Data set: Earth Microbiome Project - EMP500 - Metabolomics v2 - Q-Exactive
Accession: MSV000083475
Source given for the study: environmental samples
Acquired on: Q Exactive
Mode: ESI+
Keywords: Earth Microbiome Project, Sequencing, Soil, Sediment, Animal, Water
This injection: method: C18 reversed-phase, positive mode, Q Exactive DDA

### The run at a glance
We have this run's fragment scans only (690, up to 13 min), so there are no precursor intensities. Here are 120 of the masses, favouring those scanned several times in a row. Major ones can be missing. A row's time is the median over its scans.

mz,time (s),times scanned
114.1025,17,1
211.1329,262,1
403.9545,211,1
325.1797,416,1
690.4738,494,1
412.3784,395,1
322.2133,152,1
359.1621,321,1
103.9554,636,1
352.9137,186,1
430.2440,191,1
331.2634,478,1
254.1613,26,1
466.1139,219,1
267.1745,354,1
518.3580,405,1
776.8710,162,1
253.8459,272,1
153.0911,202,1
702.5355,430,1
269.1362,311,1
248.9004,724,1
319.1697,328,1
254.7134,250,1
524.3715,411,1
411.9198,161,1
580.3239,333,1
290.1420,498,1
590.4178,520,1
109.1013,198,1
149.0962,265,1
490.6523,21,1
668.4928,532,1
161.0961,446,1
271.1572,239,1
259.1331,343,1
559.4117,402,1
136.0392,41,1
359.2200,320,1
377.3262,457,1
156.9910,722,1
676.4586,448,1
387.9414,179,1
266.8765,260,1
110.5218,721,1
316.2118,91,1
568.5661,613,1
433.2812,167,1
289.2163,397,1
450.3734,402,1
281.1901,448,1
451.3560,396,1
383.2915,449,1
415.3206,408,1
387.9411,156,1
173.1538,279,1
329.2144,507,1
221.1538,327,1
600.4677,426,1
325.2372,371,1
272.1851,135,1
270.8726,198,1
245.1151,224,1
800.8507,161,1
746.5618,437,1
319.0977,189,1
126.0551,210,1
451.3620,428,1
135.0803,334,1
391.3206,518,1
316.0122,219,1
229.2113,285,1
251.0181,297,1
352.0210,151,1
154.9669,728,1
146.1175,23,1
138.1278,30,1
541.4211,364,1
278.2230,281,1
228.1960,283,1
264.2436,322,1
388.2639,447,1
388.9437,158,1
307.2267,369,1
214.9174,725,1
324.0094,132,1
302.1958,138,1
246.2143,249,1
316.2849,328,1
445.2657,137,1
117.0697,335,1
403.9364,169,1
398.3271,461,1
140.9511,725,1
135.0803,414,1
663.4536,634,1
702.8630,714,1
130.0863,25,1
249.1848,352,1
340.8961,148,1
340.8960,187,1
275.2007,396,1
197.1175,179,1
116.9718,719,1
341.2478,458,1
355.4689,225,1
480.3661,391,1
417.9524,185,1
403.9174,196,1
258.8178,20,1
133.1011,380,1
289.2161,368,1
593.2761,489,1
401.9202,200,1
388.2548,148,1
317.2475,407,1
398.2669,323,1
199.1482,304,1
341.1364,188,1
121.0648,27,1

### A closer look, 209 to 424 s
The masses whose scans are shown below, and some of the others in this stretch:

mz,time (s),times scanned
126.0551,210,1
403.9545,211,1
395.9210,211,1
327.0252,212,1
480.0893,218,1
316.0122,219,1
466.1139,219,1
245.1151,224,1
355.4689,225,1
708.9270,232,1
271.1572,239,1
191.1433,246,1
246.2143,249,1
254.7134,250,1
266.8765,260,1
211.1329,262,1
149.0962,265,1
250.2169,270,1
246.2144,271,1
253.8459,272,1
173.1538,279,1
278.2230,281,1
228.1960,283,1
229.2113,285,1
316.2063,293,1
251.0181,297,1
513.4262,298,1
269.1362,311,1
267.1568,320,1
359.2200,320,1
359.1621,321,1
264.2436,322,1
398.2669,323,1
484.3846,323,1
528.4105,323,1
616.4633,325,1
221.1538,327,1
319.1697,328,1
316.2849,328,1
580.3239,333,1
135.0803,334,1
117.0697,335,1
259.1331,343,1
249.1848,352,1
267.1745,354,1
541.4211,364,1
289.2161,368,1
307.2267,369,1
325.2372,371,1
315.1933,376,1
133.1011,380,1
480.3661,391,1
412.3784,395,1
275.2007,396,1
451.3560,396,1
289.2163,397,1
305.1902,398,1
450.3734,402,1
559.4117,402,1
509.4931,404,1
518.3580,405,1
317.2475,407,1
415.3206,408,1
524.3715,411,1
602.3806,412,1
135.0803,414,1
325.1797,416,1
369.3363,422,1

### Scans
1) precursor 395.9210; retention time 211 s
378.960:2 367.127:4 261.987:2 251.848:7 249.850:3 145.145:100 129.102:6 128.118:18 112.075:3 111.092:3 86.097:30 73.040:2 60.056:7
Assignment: By mass alone: 145.145 C6H17N4+, 129.102 C6H13N2O+, 128.118 C6H14N3+, 86.097 C5H12N+. No confident formula. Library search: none.

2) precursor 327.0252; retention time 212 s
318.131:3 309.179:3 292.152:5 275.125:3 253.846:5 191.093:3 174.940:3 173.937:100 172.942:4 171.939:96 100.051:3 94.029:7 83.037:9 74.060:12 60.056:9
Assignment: By mass alone: 94.029 C5H4NO+, 74.060 C3H8NO+. No confident formula. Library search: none.

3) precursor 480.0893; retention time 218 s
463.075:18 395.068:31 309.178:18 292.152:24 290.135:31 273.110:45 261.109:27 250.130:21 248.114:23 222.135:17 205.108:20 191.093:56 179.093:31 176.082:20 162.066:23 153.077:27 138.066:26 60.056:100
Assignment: By mass alone: 153.077 C6H9N4O+, 138.066 C6H8N3O+. No confident formula. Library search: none.

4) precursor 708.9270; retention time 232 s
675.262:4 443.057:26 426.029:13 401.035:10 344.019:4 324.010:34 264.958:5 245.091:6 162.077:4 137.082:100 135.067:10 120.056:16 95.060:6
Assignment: By mass alone: 137.082 C6H9N4+, 135.067 C6H7N4+, 120.056 C6H6N3+, 95.060 C5H7N2+. No confident formula. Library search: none.

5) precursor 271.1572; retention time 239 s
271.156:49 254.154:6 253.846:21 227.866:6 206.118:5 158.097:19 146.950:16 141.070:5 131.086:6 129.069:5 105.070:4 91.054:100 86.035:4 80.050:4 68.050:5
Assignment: By mass alone: 158.097 C11H12N+, 91.054 C7H7+, 68.050 C4H6N+. No confident formula. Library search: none.

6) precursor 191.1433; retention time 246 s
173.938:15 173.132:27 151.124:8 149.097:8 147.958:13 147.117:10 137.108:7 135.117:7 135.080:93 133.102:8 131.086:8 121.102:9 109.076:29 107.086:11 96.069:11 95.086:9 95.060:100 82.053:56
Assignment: Best ion formula, uncertain: C13H19O+.

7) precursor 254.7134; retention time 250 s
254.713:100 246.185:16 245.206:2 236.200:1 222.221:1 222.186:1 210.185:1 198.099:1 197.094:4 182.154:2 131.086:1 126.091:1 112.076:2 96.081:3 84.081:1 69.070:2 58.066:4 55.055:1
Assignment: No confident formula. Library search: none.

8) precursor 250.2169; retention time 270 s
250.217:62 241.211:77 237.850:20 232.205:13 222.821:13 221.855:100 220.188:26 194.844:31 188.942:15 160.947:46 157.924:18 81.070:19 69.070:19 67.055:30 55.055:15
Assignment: Neutral losses: H2O to 232.205. By mass alone: 81.070 C6H9+, 69.070 C5H9+, 67.055 C5H7+. No confident formula. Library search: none.

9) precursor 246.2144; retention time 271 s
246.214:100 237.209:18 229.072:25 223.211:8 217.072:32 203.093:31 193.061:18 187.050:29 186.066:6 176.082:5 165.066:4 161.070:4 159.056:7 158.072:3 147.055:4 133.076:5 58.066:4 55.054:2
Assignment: No confident formula. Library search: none.

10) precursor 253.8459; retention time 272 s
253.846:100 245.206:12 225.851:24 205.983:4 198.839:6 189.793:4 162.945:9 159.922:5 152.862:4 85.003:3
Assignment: Reads as inorganic or metal-containing ion. Estimated probability 0.80.

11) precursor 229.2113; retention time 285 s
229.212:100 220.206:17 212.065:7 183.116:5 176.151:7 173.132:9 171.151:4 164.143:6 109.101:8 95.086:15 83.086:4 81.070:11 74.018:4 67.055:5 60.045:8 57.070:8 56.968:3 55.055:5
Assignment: No confident formula. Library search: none.

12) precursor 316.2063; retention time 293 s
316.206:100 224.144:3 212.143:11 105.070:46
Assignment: The ion is C23H26N+. Estimated probability 1.00.
Annotated peaks:
- m/z 105.070 C8H9+
- m/z 212.143 C15H18N+
- m/z 224.144 C16H18N+
- m/z 316.206 precursor

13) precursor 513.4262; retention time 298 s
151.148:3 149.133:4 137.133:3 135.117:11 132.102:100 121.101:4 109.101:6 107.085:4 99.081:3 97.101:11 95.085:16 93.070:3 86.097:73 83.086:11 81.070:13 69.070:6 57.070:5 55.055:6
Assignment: The ion is C29H57N2O5+. Estimated probability 0.94. Likely class: Carboxylic acids and derivatives.
Annotated peaks:
- m/z 55.055 C4H7+
- m/z 57.070 C4H9+
- m/z 69.070 C5H9+
- m/z 81.070 C6H9+
- m/z 83.086 C6H11+
- m/z 86.097 C5H12N+
- m/z 95.085 C7H11+
- m/z 97.101 C7H13+
- m/z 109.101 C8H13+
- m/z 132.102 C6H14NO2+
- m/z 135.117 C10H15+
- m/z 149.133 C11H17+

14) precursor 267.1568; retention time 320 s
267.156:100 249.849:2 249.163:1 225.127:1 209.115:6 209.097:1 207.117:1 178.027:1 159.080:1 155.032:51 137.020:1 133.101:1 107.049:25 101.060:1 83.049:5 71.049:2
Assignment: Ion C13H24NaO4+, likely [M+Na]+ of C13H24O4; structure open. Estimated probability 0.94.
Annotated peaks:
- m/z 71.049 C4H7O+
- m/z 83.049 C5H7O+
- m/z 107.049 C7H7O+
- m/z 155.032 C5H8NaO4+
- m/z 209.115 C10H18NaO3+
- m/z 267.156 precursor

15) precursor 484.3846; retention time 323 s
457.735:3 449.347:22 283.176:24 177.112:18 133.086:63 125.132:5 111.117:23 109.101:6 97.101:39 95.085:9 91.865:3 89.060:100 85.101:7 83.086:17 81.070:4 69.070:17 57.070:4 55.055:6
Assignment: Ion C24H54NO8+, likely [M+NH4]+ of C24H50O8; structure open. Estimated probability 0.98.
Annotated peaks:
- m/z 55.055 C4H7+
- m/z 57.070 C4H9+
- m/z 69.070 C5H9+
- m/z 81.070 C6H9+
- m/z 83.086 C6H11+
- m/z 85.101 C6H13+
- m/z 89.060 C4H9O2+
- m/z 95.085 C7H11+
- m/z 97.101 C7H13+
- m/z 109.101 C8H13+
- m/z 111.117 C8H15+
- m/z 125.132 C9H17+
- m/z 133.086 C6H13O3+
- m/z 177.112 C8H17O4+
- m/z 283.176 C12H27O7+
- m/z 449.347 C24H49O7+
Chance of each structure for C24H50O8 [M+NH4]+:
- CCCCCCCCCCC(O)COCCOCCOCCOCCOCCOCCO (0.48)
- OCCCCCCCCCCCCOCCOCCOCCOCCOCCOCCO (0.04)
- something else (0.48)

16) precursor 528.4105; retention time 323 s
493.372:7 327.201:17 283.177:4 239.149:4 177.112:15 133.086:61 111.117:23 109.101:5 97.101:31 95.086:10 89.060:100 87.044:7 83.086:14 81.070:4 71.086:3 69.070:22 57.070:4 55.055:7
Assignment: Ion C26H58NO9+, likely [M+NH4]+ of C26H54O9; structure open. Estimated probability 0.96.
Annotated peaks:
- m/z 55.055 C4H7+
- m/z 69.070 C5H9+
- m/z 81.070 C6H9+
- m/z 83.086 C6H11+
- m/z 87.044 C4H7O2+
- m/z 89.060 C4H9O2+
- m/z 95.086 C7H11+
- m/z 97.101 C7H13+
- m/z 109.101 C8H13+
- m/z 111.117 C8H15+
- m/z 133.086 C6H13O3+
- m/z 177.112 C8H17O4+
- m/z 327.201 C14H31O8+
- m/z 493.372 C26H53O8+
Chance of each structure for C26H54O9 [M+NH4]+:
- CCCCCCCCCCC(O)COCCOCCOCCOCCOCCOCCOCCO (0.15)
- OCCCCCCCCCCCCOCCOCCOCCOCCOCCOCCOCCO (in silico) (0.05)
- CCCCCCCCCCCC(O)OCCOCCOCCOCCOCCOCCOCCO (in silico) (0.03)
- something else (0.77)

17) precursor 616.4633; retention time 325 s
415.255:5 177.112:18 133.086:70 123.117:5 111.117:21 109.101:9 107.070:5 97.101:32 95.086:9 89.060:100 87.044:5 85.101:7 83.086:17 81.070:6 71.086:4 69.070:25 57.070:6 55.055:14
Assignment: Ion C30H66NO11+, likely [M+NH4]+ of C30H62O11; structure open. Estimated probability 0.93.
Annotated peaks:
- m/z 55.055 C4H7+
- m/z 57.070 C4H9+
- m/z 69.070 C5H9+
- m/z 71.086 C5H11+
- m/z 81.070 C6H9+
- m/z 83.086 C6H11+
- m/z 85.101 C6H13+
- m/z 87.044 C4H7O2+
- m/z 89.060 C4H9O2+
- m/z 95.086 C7H11+
- m/z 97.101 C7H13+
- m/z 107.070 C4H11O3+
- m/z 109.101 C8H13+
- m/z 111.117 C8H15+
- m/z 123.117 C9H15+
- m/z 133.086 C6H13O3+
- m/z 177.112 C8H17O4+
- m/z 415.255 C18H39O10+
Chance of each structure for C30H62O11 [M+NH4]+:
- CCCCCCCCCCC(O)COCCOCCOCCOCCOCCOCCOCCOCCOCCO (0.09)
- CCCCCCCCOCC(C)OCC(C)OCCOCCOCCOCCOCCOCCOCCOCCO (in silico) (0.09)
- something else (0.82)

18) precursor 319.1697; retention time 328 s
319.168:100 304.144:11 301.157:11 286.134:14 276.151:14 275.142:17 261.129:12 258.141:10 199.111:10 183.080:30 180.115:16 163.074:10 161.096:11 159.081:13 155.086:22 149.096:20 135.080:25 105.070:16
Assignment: Best ion formula, uncertain: C22H23O2+. Estimated probability 0.70.
Annotated peaks:
- m/z 105.070 C8H9+
- m/z 135.080 C9H11O+
- m/z 149.096 C10H13O+
- m/z 155.086 C12H11+
- m/z 159.081 C11H11O+
- m/z 161.096 C11H13O+
- m/z 180.115 C11H16O2+•
- m/z 183.080 C13H11O+
- m/z 199.111 C14H15O+
- m/z 258.141 C20H18+•
- m/z 275.142 C20H19O+
- m/z 276.151 C20H20O+•
- m/z 286.134 C21H18O+•
- m/z 319.168 precursor

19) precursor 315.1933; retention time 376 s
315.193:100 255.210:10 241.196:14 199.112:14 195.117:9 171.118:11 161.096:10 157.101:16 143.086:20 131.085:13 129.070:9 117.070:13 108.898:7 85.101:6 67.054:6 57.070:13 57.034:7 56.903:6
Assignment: The ion is C18H28NaO3+. Another ion of the same compound would help confirm this. Estimated probability 0.98.
Annotated peaks:
- m/z 57.034 C3H5O+
- m/z 57.070 C4H9+
- m/z 67.054 C5H7+
- m/z 85.101 C6H13+
- m/z 117.070 C9H9+
- m/z 129.070 C10H9+
- m/z 131.085 C10H11+
- m/z 143.086 C11H11+
- m/z 157.101 C12H13+
- m/z 161.096 C11H13O+
- m/z 171.118 C13H15+
- m/z 195.117 C15H15+
- m/z 241.196 C18H25+
- m/z 315.193 precursor

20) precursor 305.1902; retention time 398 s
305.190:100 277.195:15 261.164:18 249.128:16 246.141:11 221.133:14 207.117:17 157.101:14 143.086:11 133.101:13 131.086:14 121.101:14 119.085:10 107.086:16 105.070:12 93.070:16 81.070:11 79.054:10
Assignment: Best ion formula, uncertain: C22H25O+. Estimated probability 0.58.
Annotated peaks:
- m/z 79.054 C6H7+
- m/z 81.070 C6H9+
- m/z 93.070 C7H9+
- m/z 105.070 C8H9+
- m/z 107.086 C8H11+
- m/z 119.085 C9H11+
- m/z 121.101 C9H13+
- m/z 131.086 C10H11+
- m/z 133.101 C10H13+
- m/z 143.086 C11H11+
- m/z 157.101 C12H13+
- m/z 207.117 C16H15+
- m/z 221.133 C17H17+
- m/z 246.141 C19H18+•
- m/z 249.128 C18H17O+
- m/z 261.164 C20H21+
- m/z 277.195 C21H25+
- m/z 305.190 precursor

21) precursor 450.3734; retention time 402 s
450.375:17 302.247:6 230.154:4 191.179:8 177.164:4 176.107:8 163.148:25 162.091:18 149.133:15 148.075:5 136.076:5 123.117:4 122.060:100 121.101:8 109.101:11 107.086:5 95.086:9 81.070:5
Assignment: Best ion formula, uncertain: C31H48NO+. Another ion of the same compound would help confirm this. Estimated probability 0.66.
Annotated peaks:
- m/z 81.070 C6H9+
- m/z 95.086 C7H11+
- m/z 107.086 C8H11+
- m/z 109.101 C8H13+
- m/z 121.101 C9H13+
- m/z 122.060 C7H8NO+
- m/z 123.117 C9H15+
- m/z 136.076 C8H10NO+
- m/z 148.075 C9H10NO+
- m/z 149.133 C11H17+
- m/z 162.091 C10H12NO+
- m/z 163.148 C12H19+
- m/z 176.107 C11H14NO+
- m/z 177.164 C13H21+
- m/z 191.179 C14H23+
- m/z 230.154 C15H20NO+
- m/z 302.247 C20H32NO+
- m/z 450.375 precursor

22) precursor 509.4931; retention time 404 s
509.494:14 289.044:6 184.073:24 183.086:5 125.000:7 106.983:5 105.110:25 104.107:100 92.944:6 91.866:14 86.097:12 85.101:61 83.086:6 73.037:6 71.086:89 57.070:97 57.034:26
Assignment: By mass alone: 104.107 C5H14NO+, 86.097 C5H12N+, 85.101 C6H13+, 83.086 C6H11+, 71.086 C5H11+, 57.070 C4H9+, 57.034 C3H5O+. No confident formula. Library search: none.

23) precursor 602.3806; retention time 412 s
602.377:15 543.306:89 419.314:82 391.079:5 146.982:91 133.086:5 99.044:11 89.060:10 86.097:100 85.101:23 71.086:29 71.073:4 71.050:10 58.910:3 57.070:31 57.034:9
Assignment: Lipid PC 21:0 (C29H58NO8P, [M+Na]+); chains and positions are not fixed. Estimated probability 0.94.
Annotated peaks:
- m/z 57.034 C3H5O+
- m/z 57.070 C4H9+
- m/z 71.050 C4H7O+
- m/z 71.086 C5H11+
- m/z 85.101 C6H13+
- m/z 86.097 C5H12N+
- m/z 99.044 C5H7O2+
- m/z 146.982 C2H5NaO4P+
- m/z 419.314 C24H44NaO4+
- m/z 543.306 C26H49NaO8P+
- m/z 602.377 precursor

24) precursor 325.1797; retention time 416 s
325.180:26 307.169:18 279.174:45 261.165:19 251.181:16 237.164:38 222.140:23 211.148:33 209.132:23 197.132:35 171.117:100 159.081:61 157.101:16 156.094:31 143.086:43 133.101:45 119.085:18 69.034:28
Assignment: The ion is C21H25O3+. Estimated probability 0.99.
Annotated peaks:
- m/z 69.034 C4H5O+
- m/z 119.085 C9H11+
- m/z 133.101 C10H13+
- m/z 143.086 C11H11+
- m/z 156.094 C12H12+•
- m/z 157.101 C12H13+
- m/z 159.081 C11H11O+
- m/z 171.117 C13H15+
- m/z 197.132 C15H17+
- m/z 209.132 C16H17+
- m/z 211.148 C16H19+
- m/z 222.140 C17H18+•
- m/z 237.164 C18H21+
- m/z 261.165 C20H21+
- m/z 279.174 C20H23O+
- m/z 307.169 C21H23O2+
- m/z 325.180 precursor

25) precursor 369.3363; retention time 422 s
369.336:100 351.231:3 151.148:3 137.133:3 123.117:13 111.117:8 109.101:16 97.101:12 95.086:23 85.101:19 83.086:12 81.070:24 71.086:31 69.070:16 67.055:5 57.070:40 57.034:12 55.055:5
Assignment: The ion is C23H45O3+. Estimated probability 1.00.
Annotated peaks:
- m/z 55.055 C4H7+
- m/z 57.034 C3H5O+
- m/z 57.070 C4H9+
- m/z 67.055 C5H7+
- m/z 69.070 C5H9+
- m/z 71.086 C5H11+
- m/z 81.070 C6H9+
- m/z 83.086 C6H11+
- m/z 85.101 C6H13+
- m/z 95.086 C7H11+
- m/z 97.101 C7H13+
- m/z 109.101 C8H13+
- m/z 111.117 C8H15+
- m/z 123.117 C9H15+
- m/z 137.133 C10H17+
- m/z 151.148 C11H19+
- m/z 369.336 precursor

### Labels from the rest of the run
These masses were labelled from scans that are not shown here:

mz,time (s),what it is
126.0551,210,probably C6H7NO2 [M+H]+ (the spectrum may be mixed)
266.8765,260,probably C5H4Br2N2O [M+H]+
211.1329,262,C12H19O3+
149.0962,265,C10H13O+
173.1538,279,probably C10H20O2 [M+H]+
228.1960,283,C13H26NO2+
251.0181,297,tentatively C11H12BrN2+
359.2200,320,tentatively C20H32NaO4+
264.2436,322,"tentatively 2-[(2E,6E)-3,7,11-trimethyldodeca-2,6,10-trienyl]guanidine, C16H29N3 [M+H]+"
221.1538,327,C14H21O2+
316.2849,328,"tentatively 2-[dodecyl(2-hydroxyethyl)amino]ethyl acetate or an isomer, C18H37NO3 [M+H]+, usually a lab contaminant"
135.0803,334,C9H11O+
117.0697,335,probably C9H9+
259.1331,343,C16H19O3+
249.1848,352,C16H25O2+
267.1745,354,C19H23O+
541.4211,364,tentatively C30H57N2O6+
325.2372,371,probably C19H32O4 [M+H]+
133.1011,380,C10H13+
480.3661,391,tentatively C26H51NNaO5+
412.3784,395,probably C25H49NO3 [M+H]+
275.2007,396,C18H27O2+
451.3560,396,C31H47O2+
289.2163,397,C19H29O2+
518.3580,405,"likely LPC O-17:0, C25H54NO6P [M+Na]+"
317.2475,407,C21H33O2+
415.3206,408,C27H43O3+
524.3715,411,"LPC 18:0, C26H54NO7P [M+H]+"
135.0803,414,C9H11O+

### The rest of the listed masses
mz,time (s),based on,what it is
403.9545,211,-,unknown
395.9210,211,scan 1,unknown
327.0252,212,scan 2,unknown
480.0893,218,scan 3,unknown
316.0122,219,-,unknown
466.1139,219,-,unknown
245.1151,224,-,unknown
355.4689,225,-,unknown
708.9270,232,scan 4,unknown
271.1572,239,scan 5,unknown
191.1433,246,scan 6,tentatively C13H19O+
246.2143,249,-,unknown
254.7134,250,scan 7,unknown
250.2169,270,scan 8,unknown
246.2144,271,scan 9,unknown
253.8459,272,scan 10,probably an inorganic or metal-containing ion
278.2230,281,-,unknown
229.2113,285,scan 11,unknown
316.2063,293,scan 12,C23H26N+
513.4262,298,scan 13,C29H57N2O5+
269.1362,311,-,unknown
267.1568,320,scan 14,probably C13H24O4 [M+Na]+
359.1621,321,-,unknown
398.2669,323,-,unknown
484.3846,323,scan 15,"probably C24H50O8 [M+NH4]+, in a PEG-type series, so probably a contaminant"
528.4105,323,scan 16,"probably C26H54O9 [M+NH4]+, in a PEG-type series, so probably a contaminant"
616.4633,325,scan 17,"probably C30H62O11 [M+NH4]+, in a PEG-type series, so probably a contaminant"
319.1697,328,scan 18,tentatively C22H23O2+
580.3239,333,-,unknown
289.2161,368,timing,probably [M+H-2H2O]+ of the molecule that gives 325.2372 (C19H32O4)
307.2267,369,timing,probably [M+H-H2O]+ of the molecule that gives 325.2372 (C19H32O4)
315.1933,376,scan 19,probably C18H28NaO3+
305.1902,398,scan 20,tentatively C22H25O+
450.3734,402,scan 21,tentatively C31H48NO+
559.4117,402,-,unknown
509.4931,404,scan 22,unknown
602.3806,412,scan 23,"PC 21:0, C29H58NO8P [M+Na]+"
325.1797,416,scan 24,C21H25O3+
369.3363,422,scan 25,C23H45O3+

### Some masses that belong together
- At 371 s, 3 masses probably come from one molecule, C19H32O4: 325.2372 [M+H]+, 307.2267 [M+H-H2O]+ and 289.2161 [M+H-2H2O]+.